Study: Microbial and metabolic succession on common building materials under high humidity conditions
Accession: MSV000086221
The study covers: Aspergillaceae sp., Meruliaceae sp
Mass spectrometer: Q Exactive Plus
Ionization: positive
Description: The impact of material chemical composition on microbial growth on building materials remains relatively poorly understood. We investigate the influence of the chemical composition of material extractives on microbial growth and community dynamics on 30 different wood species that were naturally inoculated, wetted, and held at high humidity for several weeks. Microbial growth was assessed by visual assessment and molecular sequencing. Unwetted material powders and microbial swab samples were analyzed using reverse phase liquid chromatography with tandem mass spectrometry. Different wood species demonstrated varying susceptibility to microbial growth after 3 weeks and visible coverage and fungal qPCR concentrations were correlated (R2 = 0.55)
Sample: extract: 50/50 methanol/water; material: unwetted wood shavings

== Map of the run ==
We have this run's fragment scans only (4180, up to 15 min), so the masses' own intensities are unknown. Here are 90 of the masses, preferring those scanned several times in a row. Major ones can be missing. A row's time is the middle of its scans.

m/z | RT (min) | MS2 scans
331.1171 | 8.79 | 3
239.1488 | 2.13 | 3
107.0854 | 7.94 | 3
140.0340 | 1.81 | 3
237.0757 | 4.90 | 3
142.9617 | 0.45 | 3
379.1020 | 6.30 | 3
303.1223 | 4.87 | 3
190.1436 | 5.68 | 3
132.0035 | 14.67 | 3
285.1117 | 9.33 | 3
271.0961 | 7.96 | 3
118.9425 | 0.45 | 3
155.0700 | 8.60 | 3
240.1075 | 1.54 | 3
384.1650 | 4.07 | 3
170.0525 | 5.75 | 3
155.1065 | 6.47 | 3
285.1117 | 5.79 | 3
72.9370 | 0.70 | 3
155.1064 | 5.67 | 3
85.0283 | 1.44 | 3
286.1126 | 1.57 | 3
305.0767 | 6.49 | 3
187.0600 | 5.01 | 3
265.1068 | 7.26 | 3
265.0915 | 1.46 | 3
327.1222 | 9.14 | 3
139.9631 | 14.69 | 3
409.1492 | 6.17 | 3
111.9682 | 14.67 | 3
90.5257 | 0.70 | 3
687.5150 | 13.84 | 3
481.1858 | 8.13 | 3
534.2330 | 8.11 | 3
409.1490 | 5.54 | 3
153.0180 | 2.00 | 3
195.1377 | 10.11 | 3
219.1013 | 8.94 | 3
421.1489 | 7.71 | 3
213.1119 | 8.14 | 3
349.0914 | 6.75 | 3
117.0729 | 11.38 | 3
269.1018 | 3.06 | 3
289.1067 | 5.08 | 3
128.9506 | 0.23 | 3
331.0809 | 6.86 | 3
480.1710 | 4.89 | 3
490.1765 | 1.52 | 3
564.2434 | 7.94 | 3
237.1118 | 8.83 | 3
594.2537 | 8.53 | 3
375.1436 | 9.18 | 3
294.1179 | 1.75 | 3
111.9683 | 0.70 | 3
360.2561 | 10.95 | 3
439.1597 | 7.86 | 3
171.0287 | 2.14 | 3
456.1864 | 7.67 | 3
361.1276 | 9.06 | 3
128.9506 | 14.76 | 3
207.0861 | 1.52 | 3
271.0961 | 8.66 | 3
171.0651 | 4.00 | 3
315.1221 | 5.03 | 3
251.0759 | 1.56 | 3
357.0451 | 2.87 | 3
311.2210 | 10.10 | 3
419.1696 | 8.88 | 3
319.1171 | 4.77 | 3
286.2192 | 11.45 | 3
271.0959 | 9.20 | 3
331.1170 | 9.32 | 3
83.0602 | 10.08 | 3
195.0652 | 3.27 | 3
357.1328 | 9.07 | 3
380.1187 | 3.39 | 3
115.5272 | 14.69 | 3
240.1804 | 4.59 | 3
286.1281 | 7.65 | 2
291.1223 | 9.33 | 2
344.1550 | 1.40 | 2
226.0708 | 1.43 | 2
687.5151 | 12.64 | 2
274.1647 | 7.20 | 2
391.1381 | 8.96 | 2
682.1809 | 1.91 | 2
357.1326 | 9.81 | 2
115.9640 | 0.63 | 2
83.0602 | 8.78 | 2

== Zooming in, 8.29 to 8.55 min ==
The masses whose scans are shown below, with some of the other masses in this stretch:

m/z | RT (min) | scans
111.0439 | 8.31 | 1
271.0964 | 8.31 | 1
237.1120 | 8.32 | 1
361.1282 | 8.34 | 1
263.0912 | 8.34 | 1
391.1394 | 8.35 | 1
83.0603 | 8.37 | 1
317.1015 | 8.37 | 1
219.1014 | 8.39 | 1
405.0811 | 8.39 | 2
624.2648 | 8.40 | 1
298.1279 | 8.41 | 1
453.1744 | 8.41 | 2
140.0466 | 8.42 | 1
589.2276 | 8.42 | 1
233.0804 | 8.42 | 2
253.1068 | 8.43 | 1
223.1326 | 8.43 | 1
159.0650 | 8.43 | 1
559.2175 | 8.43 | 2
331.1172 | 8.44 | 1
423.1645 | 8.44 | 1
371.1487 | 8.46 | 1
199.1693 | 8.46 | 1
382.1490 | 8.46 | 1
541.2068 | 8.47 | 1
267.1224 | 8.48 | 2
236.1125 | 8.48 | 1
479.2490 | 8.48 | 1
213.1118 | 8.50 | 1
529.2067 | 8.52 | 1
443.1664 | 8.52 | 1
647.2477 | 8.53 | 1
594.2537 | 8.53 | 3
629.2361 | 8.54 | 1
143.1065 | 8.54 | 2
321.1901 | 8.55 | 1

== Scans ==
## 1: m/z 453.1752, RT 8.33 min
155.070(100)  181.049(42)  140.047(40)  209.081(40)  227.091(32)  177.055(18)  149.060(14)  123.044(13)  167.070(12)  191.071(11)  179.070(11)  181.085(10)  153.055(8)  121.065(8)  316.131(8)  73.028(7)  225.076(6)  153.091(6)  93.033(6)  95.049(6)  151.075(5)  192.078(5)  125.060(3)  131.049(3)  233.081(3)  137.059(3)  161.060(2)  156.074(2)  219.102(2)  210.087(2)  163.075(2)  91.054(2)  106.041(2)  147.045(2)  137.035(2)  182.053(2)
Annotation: The ion is C22H29O10+. (p = 1.00). Likely class: Organooxygen compounds.
Assigned peaks: 227.091 C11H15O5+; 225.076 C11H13O5+; 209.081 C11H13O4+; 191.071 C11H11O3+; 181.085 C10H13O3+; 181.049 C9H9O4+; 179.070 C10H11O3+; 177.055 C10H9O3+; 167.070 C9H11O3+; 155.070 C8H11O3+; 153.091 C9H13O2+; 153.055 C8H9O3+; 151.075 C9H11O2+; 149.060 C9H9O2+; 140.047 C7H8O3+•; 123.044 C7H7O2+; 121.065 C8H9O+; 95.049 C6H7O+; 93.033 C6H5O+; 73.028 C3H5O2+

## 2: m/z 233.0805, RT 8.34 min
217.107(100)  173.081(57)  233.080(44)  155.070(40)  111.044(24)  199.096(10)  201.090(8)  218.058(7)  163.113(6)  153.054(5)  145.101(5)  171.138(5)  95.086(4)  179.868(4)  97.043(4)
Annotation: Tentative composition C13H13O4+.

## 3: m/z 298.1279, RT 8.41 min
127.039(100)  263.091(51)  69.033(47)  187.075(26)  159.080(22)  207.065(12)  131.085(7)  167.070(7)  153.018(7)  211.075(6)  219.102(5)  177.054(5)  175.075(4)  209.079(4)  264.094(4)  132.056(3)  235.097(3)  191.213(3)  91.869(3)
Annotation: The ion is C14H20NO6+. (p = 1.00).
Assigned peaks: 263.091 C14H15O5+ loss of H2O + NH3; 219.102 C13H15O3+ loss of CH5NO3; 207.065 C11H11O4+ loss of C3H9NO2; 187.075 C12H11O2+; 177.054 C10H9O3+; 175.075 C11H11O2+; 167.070 C9H11O3+; 159.080 C11H11O+; 153.018 C7H5O4+; 131.085 C10H11+; 127.039 C6H7O3+; 69.033 C4H5O+

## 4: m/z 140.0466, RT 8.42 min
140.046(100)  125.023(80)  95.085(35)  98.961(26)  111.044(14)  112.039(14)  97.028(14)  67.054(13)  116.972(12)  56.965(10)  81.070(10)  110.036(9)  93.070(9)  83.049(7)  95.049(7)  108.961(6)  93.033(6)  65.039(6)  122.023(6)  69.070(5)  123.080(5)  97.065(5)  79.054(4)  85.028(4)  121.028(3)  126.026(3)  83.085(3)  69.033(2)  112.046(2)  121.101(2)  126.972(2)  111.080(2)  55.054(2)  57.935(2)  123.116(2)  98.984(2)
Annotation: Neutral losses: CH2O to 110.036. Fragments with one fitting formula: 125.023 C6H5O3+, 112.039 C5H6NO2+, 111.044 C6H7O2+, 97.028 C5H5O2+, 85.028 C4H5O2+, 79.054 C6H7+, 67.054 C5H7+, 65.039 C5H5+. Formula: undetermined. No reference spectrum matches.

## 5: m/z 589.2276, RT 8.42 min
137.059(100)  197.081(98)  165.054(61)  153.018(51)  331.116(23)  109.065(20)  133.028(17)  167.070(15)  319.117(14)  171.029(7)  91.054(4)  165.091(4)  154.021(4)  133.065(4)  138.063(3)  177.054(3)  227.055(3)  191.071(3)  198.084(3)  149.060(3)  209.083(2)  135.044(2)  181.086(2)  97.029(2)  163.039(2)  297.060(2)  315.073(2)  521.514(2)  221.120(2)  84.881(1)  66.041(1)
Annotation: Tentative composition C30H37O12+. (p = 0.51).
Assigned peaks: 331.116 C18H19O6+; 319.117 C17H19O6+; 197.081 C10H13O4+; 171.029 C7H7O5+; 167.070 C9H11O3+; 165.054 C9H9O3+; 153.018 C7H5O4+; 137.059 C8H9O2+; 133.028 C8H5O2+; 109.065 C7H9O+

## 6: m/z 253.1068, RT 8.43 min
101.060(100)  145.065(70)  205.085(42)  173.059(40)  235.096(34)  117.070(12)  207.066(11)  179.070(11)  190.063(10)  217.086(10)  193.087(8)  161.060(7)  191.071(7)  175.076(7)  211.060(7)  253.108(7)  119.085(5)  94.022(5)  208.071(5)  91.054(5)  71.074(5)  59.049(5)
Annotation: C13H17O5+; most likely C13H16O5 as [M+H]+. No structure assigned. (p = 0.96).
Assigned peaks: 253.108 precursor; 235.096 C13H15O4+ loss of H2O; 217.086 C13H13O3+ loss of 2 H2O; 211.060 C10H11O5+ loss of C3H6; 207.066 C11H11O4+ loss of C2H6O; 205.085 C12H13O3+ loss of CH4O2; 191.071 C11H11O3+ loss of C2H6O2; 190.063 C11H10O3+•; 179.070 C10H11O3+ loss of C3H6O2; 175.076 C11H11O2+ loss of C2H6O3; 173.059 C11H9O2+; 161.060 C10H9O2+ loss of C3H8O3; 145.065 C10H9O+; 119.085 C9H11+; 117.070 C9H9+; 101.060 C5H9O2+; 91.054 C7H7+; 59.049 C3H7O+

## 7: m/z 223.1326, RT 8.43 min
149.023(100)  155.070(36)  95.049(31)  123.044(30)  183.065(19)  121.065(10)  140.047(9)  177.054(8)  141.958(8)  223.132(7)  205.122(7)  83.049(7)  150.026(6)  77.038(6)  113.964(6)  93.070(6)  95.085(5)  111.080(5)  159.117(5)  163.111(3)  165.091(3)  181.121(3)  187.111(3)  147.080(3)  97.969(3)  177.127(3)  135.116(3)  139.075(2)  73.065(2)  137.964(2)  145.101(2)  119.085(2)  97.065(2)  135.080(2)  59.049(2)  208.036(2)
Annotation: The ion is C13H19O3+.

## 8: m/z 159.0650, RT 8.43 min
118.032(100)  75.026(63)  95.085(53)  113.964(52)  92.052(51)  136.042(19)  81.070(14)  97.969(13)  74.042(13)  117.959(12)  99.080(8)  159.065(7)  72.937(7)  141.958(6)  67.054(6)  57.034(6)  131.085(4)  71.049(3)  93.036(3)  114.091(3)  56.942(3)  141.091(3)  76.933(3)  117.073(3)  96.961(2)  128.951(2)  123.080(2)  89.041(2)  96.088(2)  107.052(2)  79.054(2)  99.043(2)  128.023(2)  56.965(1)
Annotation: The ion is C7H11O4+. May be an in-source fragment. Some main peaks are unassigned, so the spectrum may be mixed.

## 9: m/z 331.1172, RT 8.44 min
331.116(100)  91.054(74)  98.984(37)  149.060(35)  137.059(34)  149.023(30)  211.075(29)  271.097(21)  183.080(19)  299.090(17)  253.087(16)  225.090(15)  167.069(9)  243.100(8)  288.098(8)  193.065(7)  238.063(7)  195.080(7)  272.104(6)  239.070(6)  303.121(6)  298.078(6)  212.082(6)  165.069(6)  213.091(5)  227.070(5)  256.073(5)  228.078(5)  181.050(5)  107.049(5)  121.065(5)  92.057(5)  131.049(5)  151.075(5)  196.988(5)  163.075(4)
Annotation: C18H19O6+; most likely C18H18O6 as [M+H]+. No structure assigned. (p = 0.84).
Assigned peaks: 331.116 precursor; 303.121 C17H19O5+ loss of CO; 299.090 C17H15O5+ loss of CH4O; 288.098 C16H16O5+•; 271.097 C16H15O4+ loss of C2H4O2; 253.087 C16H13O3+ loss of C2H6O3; 239.070 C15H11O3+ loss of C3H8O3; 227.070 C14H11O3+; 225.090 C15H13O2+; 213.091 C14H13O2+; 211.075 C14H11O2+; 195.080 C14H11O+; 193.065 C14H9O+; 183.080 C13H11O+; 181.050 C9H9O4+; 167.069 C9H11O3+; 165.069 C13H9+; 163.075 C10H11O2+; 151.075 C9H11O2+; 149.060 C9H9O2+; 149.023 C8H5O3+; 137.059 C8H9O2+; 131.049 C9H7O+; 121.065 C8H9O+; 107.049 C7H7O+; 91.054 C7H7+

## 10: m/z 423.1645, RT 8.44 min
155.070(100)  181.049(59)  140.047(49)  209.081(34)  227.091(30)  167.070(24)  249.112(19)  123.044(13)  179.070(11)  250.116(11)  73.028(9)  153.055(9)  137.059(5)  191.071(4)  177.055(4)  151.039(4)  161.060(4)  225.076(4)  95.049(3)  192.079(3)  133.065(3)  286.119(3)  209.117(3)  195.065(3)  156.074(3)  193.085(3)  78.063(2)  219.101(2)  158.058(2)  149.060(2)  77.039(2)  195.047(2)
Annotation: C21H27O9+; most likely C21H26O9 as [M+H]+. No structure assigned. (p = 0.84).
Assigned peaks: 249.112 C14H17O4+; 227.091 C11H15O5+; 209.081 C11H13O4+; 191.071 C11H11O3+; 181.049 C9H9O4+; 179.070 C10H11O3+; 167.070 C9H11O3+; 155.070 C8H11O3+; 153.055 C8H9O3+; 140.047 C7H8O3+•; 137.059 C8H9O2+; 123.044 C7H7O2+; 73.028 C3H5O2+
Possible structures for C21H26O9 [M+H]+ (probability): COc1cc(C(O)C(CO)Oc2c(OC)cc(C(=O)CCO)cc2OC)ccc1O: 0.34; something else: 0.66

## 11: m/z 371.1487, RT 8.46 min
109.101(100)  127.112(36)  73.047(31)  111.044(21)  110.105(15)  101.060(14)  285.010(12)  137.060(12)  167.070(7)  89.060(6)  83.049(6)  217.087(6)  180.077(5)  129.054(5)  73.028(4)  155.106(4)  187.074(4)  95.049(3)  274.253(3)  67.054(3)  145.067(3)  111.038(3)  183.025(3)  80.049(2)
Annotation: Tentative composition C21H23O6+. (p = 0.64).
Assigned peaks: 167.070 C9H11O3+; 137.060 C8H9O2+; 129.054 C6H9O3+; 127.112 C8H15O+; 111.044 C6H7O2+; 109.101 C8H13+; 101.060 C5H9O2+; 83.049 C5H7O+; 73.028 C3H5O2+

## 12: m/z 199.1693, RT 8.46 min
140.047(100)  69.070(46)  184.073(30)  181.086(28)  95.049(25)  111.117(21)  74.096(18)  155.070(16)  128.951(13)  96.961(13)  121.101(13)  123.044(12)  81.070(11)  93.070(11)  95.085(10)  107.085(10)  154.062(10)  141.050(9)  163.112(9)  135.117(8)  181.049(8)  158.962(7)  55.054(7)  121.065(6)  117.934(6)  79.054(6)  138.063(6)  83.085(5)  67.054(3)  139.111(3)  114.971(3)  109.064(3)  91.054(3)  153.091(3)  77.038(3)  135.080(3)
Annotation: C12H23O2+; most likely C12H22O2 as [M+H]+. No structure assigned. Some main peaks are unassigned, so the spectrum may be mixed.

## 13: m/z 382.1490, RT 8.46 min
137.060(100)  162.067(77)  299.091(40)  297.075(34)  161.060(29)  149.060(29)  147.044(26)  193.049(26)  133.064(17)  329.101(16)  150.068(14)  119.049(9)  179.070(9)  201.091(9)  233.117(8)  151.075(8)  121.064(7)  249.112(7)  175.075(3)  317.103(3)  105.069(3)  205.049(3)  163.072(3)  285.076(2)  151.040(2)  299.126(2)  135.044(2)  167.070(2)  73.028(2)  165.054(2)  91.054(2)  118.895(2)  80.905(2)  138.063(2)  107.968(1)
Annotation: Tentatively guaiacylglycerol-beta-vanillic acid ether, COc1cc(C(O)C(CO)Oc2ccc(C(=O)O)cc2OC)ccc1O (C18H20O8, [M+NH4]+). (p = 0.52).
Assigned peaks: 329.101 C18H17O6+ loss of 2 H2O + NH3; 299.091 C17H15O5+; 297.075 C17H13O5+; 249.112 C14H17O4+; 233.117 C14H17O3+; 201.091 C13H13O2+; 193.049 C10H9O4+; 179.070 C10H11O3+; 162.067 C10H10O2+•; 161.060 C10H9O2+; 151.075 C9H11O2+; 150.068 C9H10O2+•; 149.060 C9H9O2+; 147.044 C9H7O2+; 137.060 C8H9O2+; 133.064 C9H9O+; 121.064 C8H9O+; 119.049 C8H7O+
Possible structures for C18H20O8 [M+NH4]+ (probability): guaiacylglycerol-beta-vanillic acid ether, COc1cc(C(O)C(CO)Oc2ccc(C(=O)O)cc2OC)ccc1O: 0.52; COc1cc(C(=O)O)ccc1Oc1ccc(C(O)C(O)CO)cc1OC: 0.07; something else: 0.41

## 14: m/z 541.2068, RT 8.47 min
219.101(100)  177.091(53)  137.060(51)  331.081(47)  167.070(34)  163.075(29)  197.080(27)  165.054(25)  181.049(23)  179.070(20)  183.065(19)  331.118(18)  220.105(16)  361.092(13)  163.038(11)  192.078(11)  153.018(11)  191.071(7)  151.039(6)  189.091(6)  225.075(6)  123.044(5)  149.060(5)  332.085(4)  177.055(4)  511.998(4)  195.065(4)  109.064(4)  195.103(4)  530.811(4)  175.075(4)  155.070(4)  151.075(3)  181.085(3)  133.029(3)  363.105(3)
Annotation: Tentative composition C29H33O10+. (p = 0.85).
Assigned peaks: 361.092 C18H17O8+; 331.118 C18H19O6+; 331.081 C17H15O7+; 225.075 C11H13O5+; 219.101 C13H15O3+; 197.080 C10H13O4+; 192.078 C11H12O3+•; 191.071 C11H11O3+; 189.091 C12H13O2+; 183.065 C9H11O4+; 181.049 C9H9O4+; 179.070 C10H11O3+; 177.091 C11H13O2+; 177.055 C10H9O3+; 167.070 C9H11O3+; 165.054 C9H9O3+; 163.075 C10H11O2+; 163.038 C9H7O3+; 153.018 C7H5O4+; 151.039 C8H7O3+; 149.060 C9H9O2+; 137.060 C8H9O2+; 123.044 C7H7O2+

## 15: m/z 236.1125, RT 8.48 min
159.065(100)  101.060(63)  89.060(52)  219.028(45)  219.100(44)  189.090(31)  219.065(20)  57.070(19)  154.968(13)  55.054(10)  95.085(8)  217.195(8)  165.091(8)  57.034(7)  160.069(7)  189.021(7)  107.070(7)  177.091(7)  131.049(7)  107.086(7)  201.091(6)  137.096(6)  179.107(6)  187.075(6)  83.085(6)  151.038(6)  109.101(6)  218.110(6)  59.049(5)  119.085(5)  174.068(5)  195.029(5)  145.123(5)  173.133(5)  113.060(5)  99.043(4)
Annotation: The ion is C9H18NO6+. (p = 0.97).
Assigned peaks: 159.065 C7H11O4+ loss of C2H7NO2; 151.038 C8H7O3+; 145.123 C8H17O2+ loss of CHNO4; 113.060 C6H9O2+; 109.101 C8H13+; 107.086 C8H11+; 107.070 C4H11O3+; 101.060 C5H9O2+; 99.043 C5H7O2+; 95.085 C7H11+; 89.060 C4H9O2+; 83.085 C6H11+; 59.049 C3H7O+; 57.070 C4H9+; 57.034 C3H5O+; 55.054 C4H7+

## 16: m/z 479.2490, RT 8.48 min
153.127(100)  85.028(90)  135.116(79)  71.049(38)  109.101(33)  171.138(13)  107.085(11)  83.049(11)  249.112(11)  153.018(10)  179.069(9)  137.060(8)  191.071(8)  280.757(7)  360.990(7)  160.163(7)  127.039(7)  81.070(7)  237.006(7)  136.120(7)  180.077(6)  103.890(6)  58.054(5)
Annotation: Tentative composition C22H39O11+. (p = 0.81).
Assigned peaks: 249.112 C14H17O4+; 191.071 C11H11O3+; 179.069 C10H11O3+; 171.138 C10H19O2+; 153.127 C10H17O+; 153.018 C7H5O4+; 137.060 C8H9O2+; 135.116 C10H15+; 127.039 C6H7O3+; 109.101 C8H13+; 107.085 C8H11+; 85.028 C4H5O2+; 83.049 C5H7O+; 81.070 C6H9+; 71.049 C4H7O+
Possible structures for C22H38O11 [M+H]+ (probability): CC1OC(OCC2OC(OC3CC4CCC3(C)OC4(C)C)C(O)C(O)C2O)C(O)C(O)C1O: 0.12; something else: 0.88

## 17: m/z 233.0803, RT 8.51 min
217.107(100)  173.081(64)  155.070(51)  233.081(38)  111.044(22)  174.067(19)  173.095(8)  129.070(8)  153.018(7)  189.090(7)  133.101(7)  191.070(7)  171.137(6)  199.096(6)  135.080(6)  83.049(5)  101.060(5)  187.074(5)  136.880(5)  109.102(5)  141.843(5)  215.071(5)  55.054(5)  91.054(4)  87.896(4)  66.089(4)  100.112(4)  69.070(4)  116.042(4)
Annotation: Tentative composition C13H13O4+.

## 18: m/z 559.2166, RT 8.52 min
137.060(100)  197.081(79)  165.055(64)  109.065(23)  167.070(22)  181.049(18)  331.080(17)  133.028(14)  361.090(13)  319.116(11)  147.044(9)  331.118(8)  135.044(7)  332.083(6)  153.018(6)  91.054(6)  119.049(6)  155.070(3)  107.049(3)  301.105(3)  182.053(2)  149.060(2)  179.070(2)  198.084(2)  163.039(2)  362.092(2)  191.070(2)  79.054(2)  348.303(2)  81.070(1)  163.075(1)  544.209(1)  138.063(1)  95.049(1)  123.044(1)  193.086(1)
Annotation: The ion is C29H35O11+. (p = 0.98).
Assigned peaks: 361.090 C18H17O8+; 331.118 C18H19O6+; 331.080 C17H15O7+; 319.116 C17H19O6+; 197.081 C10H13O4+; 181.049 C9H9O4+; 167.070 C9H11O3+; 165.055 C9H9O3+; 153.018 C7H5O4+; 147.044 C9H7O2+; 137.060 C8H9O2+; 135.044 C8H7O2+; 133.028 C8H5O2+; 119.049 C8H7O+; 109.065 C7H9O+; 91.054 C7H7+

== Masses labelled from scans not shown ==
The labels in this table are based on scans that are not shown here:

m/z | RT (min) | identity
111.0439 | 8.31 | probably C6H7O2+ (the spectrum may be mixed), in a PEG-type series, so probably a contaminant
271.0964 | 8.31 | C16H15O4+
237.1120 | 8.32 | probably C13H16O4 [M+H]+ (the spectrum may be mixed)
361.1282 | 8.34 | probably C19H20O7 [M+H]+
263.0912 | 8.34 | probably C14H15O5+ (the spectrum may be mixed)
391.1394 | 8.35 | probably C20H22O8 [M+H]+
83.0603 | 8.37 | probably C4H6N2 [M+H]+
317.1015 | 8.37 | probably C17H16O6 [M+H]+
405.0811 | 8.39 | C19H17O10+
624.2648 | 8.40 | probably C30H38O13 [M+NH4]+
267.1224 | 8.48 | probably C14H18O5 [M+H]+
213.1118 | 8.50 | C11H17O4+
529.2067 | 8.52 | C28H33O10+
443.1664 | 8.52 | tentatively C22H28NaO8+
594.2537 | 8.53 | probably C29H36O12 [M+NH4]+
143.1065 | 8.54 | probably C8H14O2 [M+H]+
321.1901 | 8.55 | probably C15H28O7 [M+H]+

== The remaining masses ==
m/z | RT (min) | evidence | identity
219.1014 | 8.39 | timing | probably [M+H-H2O]+ of the molecule that gives 237.1120 (C13H16O4)
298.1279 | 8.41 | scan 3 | C14H20NO6+
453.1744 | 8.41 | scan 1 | C22H29O10+
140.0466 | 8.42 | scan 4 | unlabelled
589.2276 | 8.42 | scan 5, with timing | probably [M+H-H2O]+ of the molecule that gives 624.2648 (C30H38O13)
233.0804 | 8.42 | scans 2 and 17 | tentatively C13H13O4+
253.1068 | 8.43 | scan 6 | probably C13H16O5 [M+H]+
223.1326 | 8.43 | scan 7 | probably C13H19O3+
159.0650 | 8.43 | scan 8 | probably C7H11O4+ (the spectrum may be mixed)
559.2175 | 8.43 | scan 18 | C29H35O11+
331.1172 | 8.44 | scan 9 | probably C18H18O6 [M+H]+
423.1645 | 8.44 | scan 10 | probably C21H26O9 [M+H]+
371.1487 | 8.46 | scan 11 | tentatively C21H23O6+
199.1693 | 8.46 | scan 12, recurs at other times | probably C12H22O2 [M+H]+ (the spectrum may be mixed) (perhaps background, or a peak's tail)
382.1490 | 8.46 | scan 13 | tentatively guaiacylglycerol-beta-vanillic acid ether, C18H20O8 [M+NH4]+
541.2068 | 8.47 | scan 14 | tentatively C29H33O10+
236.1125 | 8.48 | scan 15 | C9H18NO6+
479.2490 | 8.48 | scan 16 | tentatively C22H39O11+
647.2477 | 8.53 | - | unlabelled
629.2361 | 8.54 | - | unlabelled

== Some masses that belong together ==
- At 8.32 min, 2 masses probably come from one molecule, C13H16O4: 237.1120 [M+H]+ and 219.1014 [M+H-H2O]+.
- At 8.40 min, 2 masses probably come from one molecule, C30H38O13: 624.2648 [M+NH4]+ and 589.2276 [M+H-H2O]+.